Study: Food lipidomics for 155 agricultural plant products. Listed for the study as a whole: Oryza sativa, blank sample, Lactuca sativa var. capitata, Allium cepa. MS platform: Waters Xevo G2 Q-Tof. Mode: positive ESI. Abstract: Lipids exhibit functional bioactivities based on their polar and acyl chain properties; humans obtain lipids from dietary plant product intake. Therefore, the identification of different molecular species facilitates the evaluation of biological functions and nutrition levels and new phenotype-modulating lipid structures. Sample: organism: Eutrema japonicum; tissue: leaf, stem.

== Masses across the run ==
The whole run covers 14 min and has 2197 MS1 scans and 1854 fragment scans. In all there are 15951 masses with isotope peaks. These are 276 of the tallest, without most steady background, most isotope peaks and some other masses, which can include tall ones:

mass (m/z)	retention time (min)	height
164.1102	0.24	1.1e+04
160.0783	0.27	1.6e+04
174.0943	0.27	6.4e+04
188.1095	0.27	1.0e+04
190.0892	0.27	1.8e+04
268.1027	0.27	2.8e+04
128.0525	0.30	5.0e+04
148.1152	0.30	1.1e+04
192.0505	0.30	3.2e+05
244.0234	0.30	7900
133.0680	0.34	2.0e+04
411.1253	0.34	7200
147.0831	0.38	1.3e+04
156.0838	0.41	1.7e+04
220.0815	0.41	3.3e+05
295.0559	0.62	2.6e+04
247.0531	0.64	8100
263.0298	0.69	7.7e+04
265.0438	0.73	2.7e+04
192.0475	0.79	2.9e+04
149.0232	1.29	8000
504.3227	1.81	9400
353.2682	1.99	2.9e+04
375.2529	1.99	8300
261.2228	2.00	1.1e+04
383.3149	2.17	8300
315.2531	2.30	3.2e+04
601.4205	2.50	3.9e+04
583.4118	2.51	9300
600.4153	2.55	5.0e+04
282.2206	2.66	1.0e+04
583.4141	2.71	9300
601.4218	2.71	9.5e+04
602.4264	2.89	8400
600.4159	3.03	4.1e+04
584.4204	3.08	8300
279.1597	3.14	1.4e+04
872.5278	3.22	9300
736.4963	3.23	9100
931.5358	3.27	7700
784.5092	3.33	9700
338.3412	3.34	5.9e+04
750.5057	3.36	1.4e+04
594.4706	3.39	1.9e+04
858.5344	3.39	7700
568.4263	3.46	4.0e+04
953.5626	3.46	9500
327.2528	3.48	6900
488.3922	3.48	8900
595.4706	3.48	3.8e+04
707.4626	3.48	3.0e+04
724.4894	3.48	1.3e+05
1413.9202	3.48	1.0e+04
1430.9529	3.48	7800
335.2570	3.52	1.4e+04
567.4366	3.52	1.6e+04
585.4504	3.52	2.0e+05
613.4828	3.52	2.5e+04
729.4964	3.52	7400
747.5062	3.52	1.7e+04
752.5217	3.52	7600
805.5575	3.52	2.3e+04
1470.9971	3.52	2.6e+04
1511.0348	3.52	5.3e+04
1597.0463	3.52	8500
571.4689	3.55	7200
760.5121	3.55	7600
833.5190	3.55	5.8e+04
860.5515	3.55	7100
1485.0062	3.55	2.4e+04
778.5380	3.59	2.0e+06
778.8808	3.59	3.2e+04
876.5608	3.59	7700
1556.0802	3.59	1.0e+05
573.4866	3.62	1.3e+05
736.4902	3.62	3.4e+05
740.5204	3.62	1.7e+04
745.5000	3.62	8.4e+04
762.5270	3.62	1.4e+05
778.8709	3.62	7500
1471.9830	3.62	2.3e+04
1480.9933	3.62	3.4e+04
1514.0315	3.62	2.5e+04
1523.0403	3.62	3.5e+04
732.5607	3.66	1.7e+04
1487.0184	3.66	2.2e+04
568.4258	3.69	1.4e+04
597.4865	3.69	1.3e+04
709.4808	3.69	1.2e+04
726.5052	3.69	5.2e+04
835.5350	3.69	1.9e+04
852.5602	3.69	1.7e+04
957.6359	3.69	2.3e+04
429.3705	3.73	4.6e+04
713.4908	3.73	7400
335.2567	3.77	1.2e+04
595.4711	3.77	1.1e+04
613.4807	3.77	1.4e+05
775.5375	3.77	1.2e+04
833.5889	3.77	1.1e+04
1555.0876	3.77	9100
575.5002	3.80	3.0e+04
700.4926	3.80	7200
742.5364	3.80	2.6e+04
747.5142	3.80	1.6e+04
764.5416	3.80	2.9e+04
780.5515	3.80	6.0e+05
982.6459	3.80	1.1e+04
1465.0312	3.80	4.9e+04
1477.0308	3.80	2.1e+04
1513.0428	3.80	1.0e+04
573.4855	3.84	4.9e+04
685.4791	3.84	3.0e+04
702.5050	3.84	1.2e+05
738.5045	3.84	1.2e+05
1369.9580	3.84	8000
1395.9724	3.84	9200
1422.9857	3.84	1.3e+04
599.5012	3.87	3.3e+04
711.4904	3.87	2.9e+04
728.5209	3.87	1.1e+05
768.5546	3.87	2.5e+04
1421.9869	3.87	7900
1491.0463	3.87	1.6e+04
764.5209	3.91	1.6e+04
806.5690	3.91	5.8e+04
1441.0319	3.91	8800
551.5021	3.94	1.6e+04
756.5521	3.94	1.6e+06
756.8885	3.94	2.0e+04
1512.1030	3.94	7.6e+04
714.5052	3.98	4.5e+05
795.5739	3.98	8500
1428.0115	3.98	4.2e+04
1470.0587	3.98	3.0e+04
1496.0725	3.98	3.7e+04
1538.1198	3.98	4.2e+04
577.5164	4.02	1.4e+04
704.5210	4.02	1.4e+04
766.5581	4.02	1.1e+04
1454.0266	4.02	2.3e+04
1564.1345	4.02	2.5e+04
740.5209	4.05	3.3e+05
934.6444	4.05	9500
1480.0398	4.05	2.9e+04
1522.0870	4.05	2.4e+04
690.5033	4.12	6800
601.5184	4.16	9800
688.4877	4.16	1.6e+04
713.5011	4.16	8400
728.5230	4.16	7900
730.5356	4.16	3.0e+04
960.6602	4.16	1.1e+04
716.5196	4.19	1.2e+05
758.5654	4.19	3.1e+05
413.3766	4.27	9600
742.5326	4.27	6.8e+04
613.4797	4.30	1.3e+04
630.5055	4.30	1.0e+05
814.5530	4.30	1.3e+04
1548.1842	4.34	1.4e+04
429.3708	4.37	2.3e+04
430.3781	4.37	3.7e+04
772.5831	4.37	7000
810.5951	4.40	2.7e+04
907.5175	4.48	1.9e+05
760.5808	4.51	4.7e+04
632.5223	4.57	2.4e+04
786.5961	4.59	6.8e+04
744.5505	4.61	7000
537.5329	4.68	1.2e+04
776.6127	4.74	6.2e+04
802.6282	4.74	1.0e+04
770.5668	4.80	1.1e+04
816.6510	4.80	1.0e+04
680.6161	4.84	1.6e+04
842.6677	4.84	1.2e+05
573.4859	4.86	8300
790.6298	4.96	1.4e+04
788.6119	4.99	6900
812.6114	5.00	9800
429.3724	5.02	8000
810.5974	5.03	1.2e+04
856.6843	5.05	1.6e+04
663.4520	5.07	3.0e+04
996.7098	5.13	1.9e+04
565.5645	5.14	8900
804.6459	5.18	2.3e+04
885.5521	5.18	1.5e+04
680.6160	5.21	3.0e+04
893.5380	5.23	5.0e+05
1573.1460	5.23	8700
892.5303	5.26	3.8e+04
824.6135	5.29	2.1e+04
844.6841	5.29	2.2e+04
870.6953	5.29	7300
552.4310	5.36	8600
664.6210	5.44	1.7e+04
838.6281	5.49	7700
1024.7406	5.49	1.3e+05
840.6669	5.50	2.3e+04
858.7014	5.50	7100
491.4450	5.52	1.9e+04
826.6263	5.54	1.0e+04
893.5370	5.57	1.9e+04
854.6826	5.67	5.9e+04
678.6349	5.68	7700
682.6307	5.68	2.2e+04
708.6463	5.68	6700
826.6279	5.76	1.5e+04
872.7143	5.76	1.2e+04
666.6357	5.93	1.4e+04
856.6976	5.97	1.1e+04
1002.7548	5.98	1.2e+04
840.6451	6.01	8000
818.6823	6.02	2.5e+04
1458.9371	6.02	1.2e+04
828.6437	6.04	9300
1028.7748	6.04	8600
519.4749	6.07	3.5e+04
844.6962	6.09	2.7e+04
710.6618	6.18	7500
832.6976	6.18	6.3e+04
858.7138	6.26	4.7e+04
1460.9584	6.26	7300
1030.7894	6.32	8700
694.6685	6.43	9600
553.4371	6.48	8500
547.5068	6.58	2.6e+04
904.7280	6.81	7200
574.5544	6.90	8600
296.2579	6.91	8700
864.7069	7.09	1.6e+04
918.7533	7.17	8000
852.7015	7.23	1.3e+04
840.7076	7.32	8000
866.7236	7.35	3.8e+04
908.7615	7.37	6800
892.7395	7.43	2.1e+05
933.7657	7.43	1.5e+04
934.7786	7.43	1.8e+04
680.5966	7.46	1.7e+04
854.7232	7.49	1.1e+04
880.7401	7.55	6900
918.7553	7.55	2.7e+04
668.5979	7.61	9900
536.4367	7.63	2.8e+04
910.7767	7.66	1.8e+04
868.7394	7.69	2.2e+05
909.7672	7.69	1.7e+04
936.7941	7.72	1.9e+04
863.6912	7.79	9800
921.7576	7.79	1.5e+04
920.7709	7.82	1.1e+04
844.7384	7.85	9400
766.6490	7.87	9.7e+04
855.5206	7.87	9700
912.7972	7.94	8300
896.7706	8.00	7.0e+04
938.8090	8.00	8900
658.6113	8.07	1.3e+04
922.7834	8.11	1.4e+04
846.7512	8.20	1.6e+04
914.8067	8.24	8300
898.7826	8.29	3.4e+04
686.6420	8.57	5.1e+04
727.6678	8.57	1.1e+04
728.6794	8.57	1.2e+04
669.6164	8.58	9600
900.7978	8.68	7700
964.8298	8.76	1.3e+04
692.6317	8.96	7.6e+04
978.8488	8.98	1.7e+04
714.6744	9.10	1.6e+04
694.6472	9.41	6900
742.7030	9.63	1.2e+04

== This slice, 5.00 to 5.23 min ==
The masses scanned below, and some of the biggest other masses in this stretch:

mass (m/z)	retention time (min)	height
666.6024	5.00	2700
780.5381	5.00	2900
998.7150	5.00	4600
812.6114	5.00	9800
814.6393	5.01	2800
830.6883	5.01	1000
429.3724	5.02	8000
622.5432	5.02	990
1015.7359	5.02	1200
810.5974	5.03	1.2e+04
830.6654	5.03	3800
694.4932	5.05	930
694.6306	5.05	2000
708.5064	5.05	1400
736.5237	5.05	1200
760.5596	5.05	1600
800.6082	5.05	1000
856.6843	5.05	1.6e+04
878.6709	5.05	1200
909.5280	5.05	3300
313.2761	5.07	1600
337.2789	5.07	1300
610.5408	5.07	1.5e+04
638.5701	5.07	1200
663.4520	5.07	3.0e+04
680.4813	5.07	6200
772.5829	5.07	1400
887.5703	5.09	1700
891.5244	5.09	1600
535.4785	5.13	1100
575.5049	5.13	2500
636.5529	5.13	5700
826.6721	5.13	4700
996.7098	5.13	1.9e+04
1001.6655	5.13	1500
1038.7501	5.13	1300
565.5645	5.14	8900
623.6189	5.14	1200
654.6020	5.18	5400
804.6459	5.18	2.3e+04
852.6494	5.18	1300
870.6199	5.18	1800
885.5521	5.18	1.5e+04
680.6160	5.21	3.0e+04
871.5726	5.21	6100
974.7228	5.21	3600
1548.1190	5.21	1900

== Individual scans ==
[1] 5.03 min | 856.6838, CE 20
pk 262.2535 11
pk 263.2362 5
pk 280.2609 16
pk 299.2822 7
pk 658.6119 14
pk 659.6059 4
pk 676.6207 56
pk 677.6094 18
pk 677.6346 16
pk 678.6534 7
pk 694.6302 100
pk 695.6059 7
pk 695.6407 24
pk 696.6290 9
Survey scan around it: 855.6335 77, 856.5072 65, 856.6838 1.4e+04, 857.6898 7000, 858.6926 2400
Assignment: Ion C49H94NO10+, likely [M+H]+ of C49H93NO10; structure open. Estimated probability 0.75.
Fragment ions: 696.6290 C46H82NO3+; 694.6302 C43H84NO5+; 678.6534 C47H84NO+; 677.6094 C43H81O5+; 676.6207 C43H82NO4+; 658.6119 C43H80NO3+; 280.2609 C18H34NO+; 263.2362 C18H31O+; 262.2535 C18H32N+
Structure candidates for C49H93NO10 [M+H]+, most likely first: gracilarioside, CCCCCCCCCCCCCCCCCCCCCCCC(O)C(=O)NC(COC1OC(CO)C(O)C(O)C1O)C(O)C(O)CC=CCCCCC1CC1CCCC, p=0.06; none of these, p=0.94

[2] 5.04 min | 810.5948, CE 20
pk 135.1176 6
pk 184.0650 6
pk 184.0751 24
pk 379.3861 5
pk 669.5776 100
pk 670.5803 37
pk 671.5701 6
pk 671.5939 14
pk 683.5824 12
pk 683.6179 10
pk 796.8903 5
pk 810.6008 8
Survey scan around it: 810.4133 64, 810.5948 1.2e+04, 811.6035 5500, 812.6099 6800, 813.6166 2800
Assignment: Ion formula probably C46H85NO8P+. This scan alone may not settle the call. Estimated probability 0.73.
Fragment ions: 810.6008 precursor; 671.5701 C40H80O5P+; 135.1176 C10H15+

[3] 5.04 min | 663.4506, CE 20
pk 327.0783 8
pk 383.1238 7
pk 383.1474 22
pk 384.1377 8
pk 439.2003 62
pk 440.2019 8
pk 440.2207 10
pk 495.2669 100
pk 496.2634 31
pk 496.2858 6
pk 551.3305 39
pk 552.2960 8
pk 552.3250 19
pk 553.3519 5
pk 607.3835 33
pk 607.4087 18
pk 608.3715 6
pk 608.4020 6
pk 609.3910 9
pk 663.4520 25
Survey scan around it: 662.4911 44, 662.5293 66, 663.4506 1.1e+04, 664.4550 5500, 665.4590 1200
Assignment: [M+H]+ of C42H63O4P; probably Tris(2,4-di-tert-butylphenyl)phosphate, CC(C)(C)c1ccc(OP(=O)(Oc2ccc(C(C)(C)C)cc2C(C)(C)C)Oc2ccc(C(C)(C)C)cc2C(C)(C)C)c(C(C)(C)C)c1 or a near isomer. Estimated probability 0.77.
Fragment ions: 663.4520 precursor; 551.3305 C34H48O4P+; 495.2669 C30H40O4P+; 439.2003 C26H32O4P+
Structure candidates for C42H63O4P [M+H]+, most likely first: Tris(2,4-di-tert-butylphenyl)phosphate, CC(C)(C)c1ccc(OP(=O)(Oc2ccc(C(C)(C)C)cc2C(C)(C)C)Oc2ccc(C(C)(C)C)cc2C(C)(C)C)c(C(C)(C)C)c1, p=0.28; none of these, p=0.72

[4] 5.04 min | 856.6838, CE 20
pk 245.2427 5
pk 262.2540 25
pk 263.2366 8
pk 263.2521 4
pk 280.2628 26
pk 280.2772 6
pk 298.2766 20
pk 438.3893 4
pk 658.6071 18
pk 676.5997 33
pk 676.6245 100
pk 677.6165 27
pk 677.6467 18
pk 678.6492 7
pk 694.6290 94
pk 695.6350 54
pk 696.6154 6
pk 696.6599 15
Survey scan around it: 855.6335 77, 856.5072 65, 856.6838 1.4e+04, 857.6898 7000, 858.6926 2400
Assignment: Ion C49H94NO10+, likely [M+H]+ of C49H93NO10; structure open. Estimated probability 0.87.
Fragment ions: 696.6599 C47H86NO2+; 696.6154 C42H82NO6+; 695.6350 C47H83O3+; 694.6290 C43H84NO5+; 677.6467 C44H85O4+; 677.6165 C47H81O2+; 676.6245 C43H82NO4+; 676.5997 C46H78NO2+; 438.3893 C27H52NO3+; 298.2766 C18H36NO2+; 280.2628 C18H34NO+; 263.2366 C18H31O+; 262.2540 C18H32N+

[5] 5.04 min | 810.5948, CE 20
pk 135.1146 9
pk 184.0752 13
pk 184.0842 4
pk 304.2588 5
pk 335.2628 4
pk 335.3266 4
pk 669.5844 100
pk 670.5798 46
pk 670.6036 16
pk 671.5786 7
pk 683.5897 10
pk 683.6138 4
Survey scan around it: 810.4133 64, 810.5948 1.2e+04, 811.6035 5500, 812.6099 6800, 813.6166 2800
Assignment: [M+H]+ of PE 41:4, C46H84NO8P (rule-based lipid annotation).
Fragment ions: 670.5798 C43H76NO4+; 669.5844 C44H77O4+

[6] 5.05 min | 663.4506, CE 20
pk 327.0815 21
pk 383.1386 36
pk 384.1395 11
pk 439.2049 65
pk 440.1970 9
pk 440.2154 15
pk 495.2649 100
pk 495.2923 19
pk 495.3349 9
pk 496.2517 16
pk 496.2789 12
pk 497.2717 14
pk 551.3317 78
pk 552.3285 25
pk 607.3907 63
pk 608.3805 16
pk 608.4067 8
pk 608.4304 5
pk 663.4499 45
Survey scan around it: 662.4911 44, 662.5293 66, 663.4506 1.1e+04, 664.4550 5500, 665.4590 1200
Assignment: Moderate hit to Tris(2,4-di-tert-butylphenyl)phosphate, CC(C)(C)c1cc(C(C)(C)C)ccc1OP(=O)(Oc1ccc(C(C)(C)C)cc1C(C)(C)C)Oc1ccc(C(C)(C)C)cc1C(C)(C)C; C42H63O4P as [M+H]+. The formula is firmer than the structure. (Organic acids and derivatives > Organic phosphoric acids and derivatives).
Fragment ions: 663.4499 precursor; 607.3907 C38H56O4P+ (C4H8 lost); 551.3317 C34H48O4P+; 495.2649 C30H40O4P+; 439.2049 C26H32O4P+; 383.1386 C22H24O4P+

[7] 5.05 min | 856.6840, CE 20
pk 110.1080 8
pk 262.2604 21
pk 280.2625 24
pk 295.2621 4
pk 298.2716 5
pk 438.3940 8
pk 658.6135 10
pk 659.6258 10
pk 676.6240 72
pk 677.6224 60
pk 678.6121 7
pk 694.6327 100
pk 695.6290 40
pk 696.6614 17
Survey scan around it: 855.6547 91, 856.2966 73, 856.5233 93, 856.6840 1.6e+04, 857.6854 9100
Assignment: Ion C49H94NO10+, likely [M+H]+ of C49H93NO10; structure open. Estimated probability 0.82.
Fragment ions: 696.6614 C47H86NO2+; 695.6290 C47H83O3+; 694.6327 C43H84NO5+; 678.6121 C46H80NO2+; 677.6224 C47H81O2+; 676.6240 C43H82NO4+; 659.6258 C40H83O6+; 658.6135 C43H80NO3+; 438.3940 C27H52NO3+; 298.2716 C18H36NO2+; 295.2621 C19H35O2+; 280.2625 C18H34NO+

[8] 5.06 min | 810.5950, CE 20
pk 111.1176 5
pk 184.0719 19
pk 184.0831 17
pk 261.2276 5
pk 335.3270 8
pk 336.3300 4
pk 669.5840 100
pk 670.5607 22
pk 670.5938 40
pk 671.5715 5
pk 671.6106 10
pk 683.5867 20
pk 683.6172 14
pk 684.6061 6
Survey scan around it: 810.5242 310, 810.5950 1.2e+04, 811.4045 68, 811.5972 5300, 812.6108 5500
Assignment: Level 3: PE 41:4 | C46H84NO8P | [M+H]+. Only the total of carbons and double bonds is known.
Fragment ions: 671.5715 C40H80O5P+; 669.5840 C44H77O4+; 111.1176 C8H15+

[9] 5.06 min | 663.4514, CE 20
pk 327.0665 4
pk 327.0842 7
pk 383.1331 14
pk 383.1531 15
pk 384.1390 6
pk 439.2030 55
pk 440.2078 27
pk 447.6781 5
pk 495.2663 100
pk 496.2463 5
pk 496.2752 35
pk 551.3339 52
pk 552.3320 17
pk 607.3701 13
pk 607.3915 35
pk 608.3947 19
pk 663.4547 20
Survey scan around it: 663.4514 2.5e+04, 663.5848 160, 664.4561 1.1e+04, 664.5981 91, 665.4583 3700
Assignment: [M+H]+ of C42H63O4P. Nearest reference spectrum Tris(2,4-di-tert-butylphenyl)phosphate, c1cc(OP(=O)(Oc2ccc(C(C)(C)C)cc2C(C)(C)C)Oc2ccc(C(C)(C)C)cc2C(C)(C)C)c(C(C)(C)C)cc1C(C)(C)C; the fit is partial, so an isomer is as likely. Belongs to Organic acids and derivatives / Organic phosphoric acids and derivatives.
Fragment ions: 663.4547 precursor; 607.3915 C38H56O4P+ (C4H8 lost); 551.3339 C34H48O4P+; 495.2663 C30H40O4P+; 439.2030 C26H32O4P+

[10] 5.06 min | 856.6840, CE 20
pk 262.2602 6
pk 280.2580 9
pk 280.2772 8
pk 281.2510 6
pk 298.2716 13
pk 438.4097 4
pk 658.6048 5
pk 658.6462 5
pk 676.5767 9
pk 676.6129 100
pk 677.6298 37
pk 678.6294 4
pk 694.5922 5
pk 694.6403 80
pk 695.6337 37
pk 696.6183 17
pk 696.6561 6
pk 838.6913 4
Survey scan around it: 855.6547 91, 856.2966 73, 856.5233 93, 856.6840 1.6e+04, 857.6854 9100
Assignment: Ion C49H94NO10+, likely [M+H]+ of C49H93NO10; structure open. This scan alone may not settle the call. Estimated probability 0.78.
Fragment ions: 696.6561 C43H86NO5+; 696.6183 C42H82NO6+; 695.6337 C47H83O3+; 694.6403 C43H84NO5+; 694.5922 C42H80NO6+; 676.6129 C39H82NO7+; 676.5767 C38H78NO8+; 658.6462 C44H84NO2+; 438.4097 C31H52N+; 298.2716 C18H36NO2+

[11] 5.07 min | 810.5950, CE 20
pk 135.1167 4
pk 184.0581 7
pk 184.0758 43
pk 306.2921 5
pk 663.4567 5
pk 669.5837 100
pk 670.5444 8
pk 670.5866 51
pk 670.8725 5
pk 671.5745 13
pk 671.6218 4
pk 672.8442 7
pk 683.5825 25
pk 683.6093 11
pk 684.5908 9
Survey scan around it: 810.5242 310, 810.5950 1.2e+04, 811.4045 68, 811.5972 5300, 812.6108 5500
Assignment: Ion formula probably C46H85NO8P+. Estimated probability 0.75. Class: Glycerophospholipids.
Fragment ions: 670.5866 C40H81NO4P+; 669.5837 C44H77O4+; 184.0758 C12H10NO+; 135.1167 C10H15+

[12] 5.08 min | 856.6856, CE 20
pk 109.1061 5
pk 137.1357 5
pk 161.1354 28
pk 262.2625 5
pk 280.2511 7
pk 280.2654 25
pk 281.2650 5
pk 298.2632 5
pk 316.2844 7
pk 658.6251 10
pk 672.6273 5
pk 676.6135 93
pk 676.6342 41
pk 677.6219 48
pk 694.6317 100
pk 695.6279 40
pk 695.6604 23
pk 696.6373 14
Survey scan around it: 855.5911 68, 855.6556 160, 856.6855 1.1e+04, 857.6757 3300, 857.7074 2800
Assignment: Ion C49H94NO10+, likely [M+H]+ of C49H93NO10; structure open. Estimated probability 0.83. Class: Sphingolipids.
Fragment ions: 695.6604 C44H87O5+; 695.6279 C47H83O3+; 694.6317 C43H84NO5+; 677.6219 C47H81O2+; 676.6342 C47H82NO+; 676.6135 C39H82NO7+; 672.6273 C44H82NO3+; 658.6251 C47H80N+; 316.2844 C18H38NO3+; 280.2654 C18H34NO+

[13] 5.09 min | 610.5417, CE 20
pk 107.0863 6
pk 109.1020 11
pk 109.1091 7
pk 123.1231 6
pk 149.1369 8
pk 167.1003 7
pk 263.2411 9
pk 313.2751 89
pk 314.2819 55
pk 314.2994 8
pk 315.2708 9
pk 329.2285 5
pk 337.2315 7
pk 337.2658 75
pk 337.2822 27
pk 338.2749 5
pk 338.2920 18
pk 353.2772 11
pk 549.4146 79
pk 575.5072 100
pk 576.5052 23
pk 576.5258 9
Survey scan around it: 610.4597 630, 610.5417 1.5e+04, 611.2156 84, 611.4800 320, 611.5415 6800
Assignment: Ion formula probably C37H72NO5+. Estimated probability 0.88. Class: Glycerolipids.
Fragment ions: 576.5052 C36H66NO4+; 575.5072 C37H67O4+ (H2O + NH3 lost); 315.2708 C22H35O+; 313.2751 C19H37O3+; 109.1020 C8H13+; 107.0863 C8H11+

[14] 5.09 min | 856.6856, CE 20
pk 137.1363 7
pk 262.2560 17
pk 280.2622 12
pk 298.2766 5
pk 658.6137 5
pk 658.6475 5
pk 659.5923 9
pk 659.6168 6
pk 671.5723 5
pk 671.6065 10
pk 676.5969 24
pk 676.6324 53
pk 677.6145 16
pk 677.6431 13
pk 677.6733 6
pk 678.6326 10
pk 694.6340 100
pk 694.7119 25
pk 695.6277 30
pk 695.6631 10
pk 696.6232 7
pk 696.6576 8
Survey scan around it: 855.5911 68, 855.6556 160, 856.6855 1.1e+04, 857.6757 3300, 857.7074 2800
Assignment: Ion C49H94NO10+, likely [M+H]+ of C49H93NO10; structure open. This scan alone may not settle the call. Estimated probability 0.81.
Fragment ions: 696.6232 C46H82NO3+; 695.6631 C48H87O2+; 695.6277 C47H83O3+; 694.7119 C45H92NO3+; 694.6340 C43H84NO5+; 677.6733 C45H89O3+; 677.6431 C44H85O4+; 677.6145 C43H81O5+; 676.6324 C47H82NO+; 676.5969 C46H78NO2+; 659.5923 C43H79O4+; 658.6475 C44H84NO2+; 658.6137 C43H80NO3+; 298.2766 C18H36NO2+; 280.2622 C18H34NO+

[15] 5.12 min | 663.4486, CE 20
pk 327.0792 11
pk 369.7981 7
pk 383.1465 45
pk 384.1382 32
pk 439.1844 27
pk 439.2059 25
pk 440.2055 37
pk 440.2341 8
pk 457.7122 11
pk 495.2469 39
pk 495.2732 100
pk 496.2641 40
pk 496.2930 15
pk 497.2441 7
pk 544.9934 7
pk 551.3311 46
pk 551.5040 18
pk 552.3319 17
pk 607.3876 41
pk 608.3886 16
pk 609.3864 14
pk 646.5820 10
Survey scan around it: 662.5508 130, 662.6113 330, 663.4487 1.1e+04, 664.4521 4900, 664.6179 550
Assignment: Composition C42H64O4P+; not identified further. This scan alone may not settle the call. Some main peaks are unassigned, so the spectrum may be mixed.

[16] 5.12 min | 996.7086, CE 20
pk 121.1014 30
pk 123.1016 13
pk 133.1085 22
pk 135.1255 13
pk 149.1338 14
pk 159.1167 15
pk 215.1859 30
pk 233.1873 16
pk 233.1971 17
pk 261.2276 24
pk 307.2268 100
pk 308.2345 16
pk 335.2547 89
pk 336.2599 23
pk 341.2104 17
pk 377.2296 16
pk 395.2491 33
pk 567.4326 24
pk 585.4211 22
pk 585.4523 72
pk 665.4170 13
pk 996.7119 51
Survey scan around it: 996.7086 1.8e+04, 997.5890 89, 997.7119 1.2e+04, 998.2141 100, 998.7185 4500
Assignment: Low-mass fragments fit 149.1338 C11H17+.

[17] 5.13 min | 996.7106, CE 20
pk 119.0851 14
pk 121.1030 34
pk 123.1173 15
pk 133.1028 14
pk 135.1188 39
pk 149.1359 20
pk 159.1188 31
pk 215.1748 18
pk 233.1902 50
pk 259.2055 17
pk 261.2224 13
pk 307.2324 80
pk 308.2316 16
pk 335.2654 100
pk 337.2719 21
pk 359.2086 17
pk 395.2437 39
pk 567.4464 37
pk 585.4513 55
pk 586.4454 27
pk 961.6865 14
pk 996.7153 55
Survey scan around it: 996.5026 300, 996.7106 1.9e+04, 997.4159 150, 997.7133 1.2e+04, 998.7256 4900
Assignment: Low-mass fragments fit 123.1173 C9H15+.

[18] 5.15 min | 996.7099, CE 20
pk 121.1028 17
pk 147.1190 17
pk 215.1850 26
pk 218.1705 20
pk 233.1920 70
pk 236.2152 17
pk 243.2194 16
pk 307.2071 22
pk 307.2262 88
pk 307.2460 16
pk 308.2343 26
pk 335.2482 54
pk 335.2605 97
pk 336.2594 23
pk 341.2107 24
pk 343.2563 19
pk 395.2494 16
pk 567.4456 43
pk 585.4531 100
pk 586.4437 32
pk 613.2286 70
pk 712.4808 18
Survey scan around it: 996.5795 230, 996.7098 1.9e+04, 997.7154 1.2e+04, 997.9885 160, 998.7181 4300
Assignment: No annotation.

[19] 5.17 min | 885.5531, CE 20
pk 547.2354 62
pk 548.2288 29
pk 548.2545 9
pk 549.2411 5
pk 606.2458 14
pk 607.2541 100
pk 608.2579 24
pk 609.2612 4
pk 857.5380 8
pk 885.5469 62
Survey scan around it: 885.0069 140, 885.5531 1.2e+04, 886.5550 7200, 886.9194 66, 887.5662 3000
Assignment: Ion C55H73N4O6+, likely [M+H]+ of C55H72N4O6; structure open. Estimated probability 0.88. Class: Tetrapyrroles and derivatives.
Fragment ions: 885.5469 precursor; 607.2541 C35H35N4O6+; 549.2411 C34H33N2O5+; 548.2545 C34H34N3O4+; 547.2354 C33H31N4O4+

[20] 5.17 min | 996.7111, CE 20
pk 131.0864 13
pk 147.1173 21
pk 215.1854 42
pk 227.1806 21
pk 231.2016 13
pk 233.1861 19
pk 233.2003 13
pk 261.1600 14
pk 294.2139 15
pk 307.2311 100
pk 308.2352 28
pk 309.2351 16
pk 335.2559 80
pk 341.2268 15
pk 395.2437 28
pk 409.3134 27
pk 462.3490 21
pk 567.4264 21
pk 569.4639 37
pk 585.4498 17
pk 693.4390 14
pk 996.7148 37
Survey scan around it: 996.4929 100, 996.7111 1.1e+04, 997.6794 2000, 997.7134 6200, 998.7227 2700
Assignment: Low-mass fragments fit 147.1173 C11H15+.

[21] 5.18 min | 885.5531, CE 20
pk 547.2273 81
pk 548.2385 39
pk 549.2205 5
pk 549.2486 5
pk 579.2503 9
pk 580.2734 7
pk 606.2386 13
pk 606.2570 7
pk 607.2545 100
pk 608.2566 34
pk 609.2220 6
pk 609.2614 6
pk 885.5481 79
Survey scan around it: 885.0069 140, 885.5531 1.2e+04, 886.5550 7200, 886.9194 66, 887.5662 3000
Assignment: Ion C55H73N4O6+, likely [M+H]+ of C55H72N4O6; structure open. Estimated probability 0.87. Class: Tetrapyrroles and derivatives.
Fragment ions: 885.5481 precursor; 607.2545 C35H35N4O6+; 606.2570 C36H36N3O6+; 580.2734 C36H38NO6+; 579.2503 C35H35N2O6+; 549.2486 C33H33N4O4+; 548.2385 C35H34NO5+; 547.2273 C34H31N2O5+

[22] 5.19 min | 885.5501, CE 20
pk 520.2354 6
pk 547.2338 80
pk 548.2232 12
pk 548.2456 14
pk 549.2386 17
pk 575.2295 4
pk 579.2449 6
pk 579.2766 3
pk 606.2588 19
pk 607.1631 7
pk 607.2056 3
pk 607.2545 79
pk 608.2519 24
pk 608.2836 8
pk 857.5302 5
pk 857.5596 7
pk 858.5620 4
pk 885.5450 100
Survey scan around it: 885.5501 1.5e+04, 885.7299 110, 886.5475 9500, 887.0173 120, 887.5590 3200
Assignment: Ion C55H73N4O6+, likely [M+H]+ of C55H72N4O6; structure open. Estimated probability 0.85. Class: Tetrapyrroles and derivatives.
Fragment ions: 885.5450 precursor; 857.5596 C54H73N4O5+ (CO lost); 607.2545 C35H35N4O6+; 606.2588 C36H36N3O6+; 579.2766 C37H39O6+; 579.2449 C35H35N2O6+; 575.2295 C34H31N4O5+; 549.2386 C34H33N2O5+; 548.2456 C35H34NO5+; 548.2232 C33H30N3O5+; 547.2338 C33H31N4O4+

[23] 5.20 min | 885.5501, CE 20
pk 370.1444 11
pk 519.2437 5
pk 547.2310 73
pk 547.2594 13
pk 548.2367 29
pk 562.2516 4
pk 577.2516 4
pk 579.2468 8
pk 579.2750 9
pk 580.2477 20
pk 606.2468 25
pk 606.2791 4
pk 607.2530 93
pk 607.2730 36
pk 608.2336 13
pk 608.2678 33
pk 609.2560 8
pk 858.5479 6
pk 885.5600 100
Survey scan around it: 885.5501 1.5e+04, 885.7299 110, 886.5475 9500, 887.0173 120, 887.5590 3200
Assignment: Ion formula probably C55H73N4O6+. Estimated probability 0.51. Class: Tetrapyrroles and derivatives.
Fragment ions: 885.5600 precursor; 858.5479 C54H72N3O6+ (HCN lost); 607.2530 C35H35N4O6+; 606.2791 C38H40NO6+; 580.2477 C34H34N3O6+; 579.2750 C37H39O6+; 579.2468 C35H35N2O6+; 547.2310 C33H31N4O4+; 370.1444 C24H20NO3+

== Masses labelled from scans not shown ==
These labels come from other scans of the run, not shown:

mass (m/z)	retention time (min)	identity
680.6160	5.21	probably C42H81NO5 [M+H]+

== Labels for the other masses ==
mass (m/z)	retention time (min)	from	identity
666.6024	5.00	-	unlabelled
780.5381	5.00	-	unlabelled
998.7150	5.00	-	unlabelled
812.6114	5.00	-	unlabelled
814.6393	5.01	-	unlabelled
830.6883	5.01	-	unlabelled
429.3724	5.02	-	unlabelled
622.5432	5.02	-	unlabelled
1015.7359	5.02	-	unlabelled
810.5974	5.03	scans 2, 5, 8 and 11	PE 41:4, C46H84NO8P [M+H]+
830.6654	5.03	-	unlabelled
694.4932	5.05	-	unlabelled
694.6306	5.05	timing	probably an in-source fragment of the molecule that gives 856.6843 (C49H93NO10)
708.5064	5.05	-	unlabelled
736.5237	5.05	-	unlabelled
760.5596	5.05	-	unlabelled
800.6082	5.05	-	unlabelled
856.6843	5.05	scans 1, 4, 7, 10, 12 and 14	probably C49H93NO10 [M+H]+
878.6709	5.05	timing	probably [M+Na]+ of the molecule that gives 856.6843 (C49H93NO10)
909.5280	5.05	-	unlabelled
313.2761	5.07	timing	probably an in-source fragment of the molecule that gives 610.5408 (tentatively C37H72NO5+)
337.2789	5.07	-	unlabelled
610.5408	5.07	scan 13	tentatively C37H72NO5+
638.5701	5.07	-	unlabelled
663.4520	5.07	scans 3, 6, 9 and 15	likely Tris(2,4-di-tert-butylphenyl)phosphate or an isomer, C42H63O4P [M+H]+, usually a lab contaminant
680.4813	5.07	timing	probably [M+NH4]+ of the molecule that gives 663.4520 (likely Tris(2,4-di-tert-butylphenyl)phosphate or an isomer), usually a lab contaminant
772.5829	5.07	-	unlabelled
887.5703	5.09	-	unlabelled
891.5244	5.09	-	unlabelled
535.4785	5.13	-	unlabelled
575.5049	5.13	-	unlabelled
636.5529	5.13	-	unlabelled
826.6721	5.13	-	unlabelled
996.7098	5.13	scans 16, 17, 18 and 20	unlabelled
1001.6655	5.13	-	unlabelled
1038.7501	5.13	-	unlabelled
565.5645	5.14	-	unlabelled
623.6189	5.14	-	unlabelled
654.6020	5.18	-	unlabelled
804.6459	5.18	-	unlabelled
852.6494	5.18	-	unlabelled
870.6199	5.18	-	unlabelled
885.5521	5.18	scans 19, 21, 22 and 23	probably C55H72N4O6 [M+H]+
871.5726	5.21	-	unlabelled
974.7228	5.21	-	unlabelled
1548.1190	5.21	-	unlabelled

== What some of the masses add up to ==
- At 5.05 min, 3 masses probably come from one molecule, C49H93NO10: 856.6843 [M+H]+, 878.6709 [M+Na]+ and 694.6306 fragment.
- At 5.07 min, 2 masses probably come from one molecule, likely Tris(2,4-di-tert-butylphenyl)phosphate or an isomer (C42H63O4P), usually a lab contaminant: 663.4520 [M+H]+ and 680.4813 [M+NH4]+.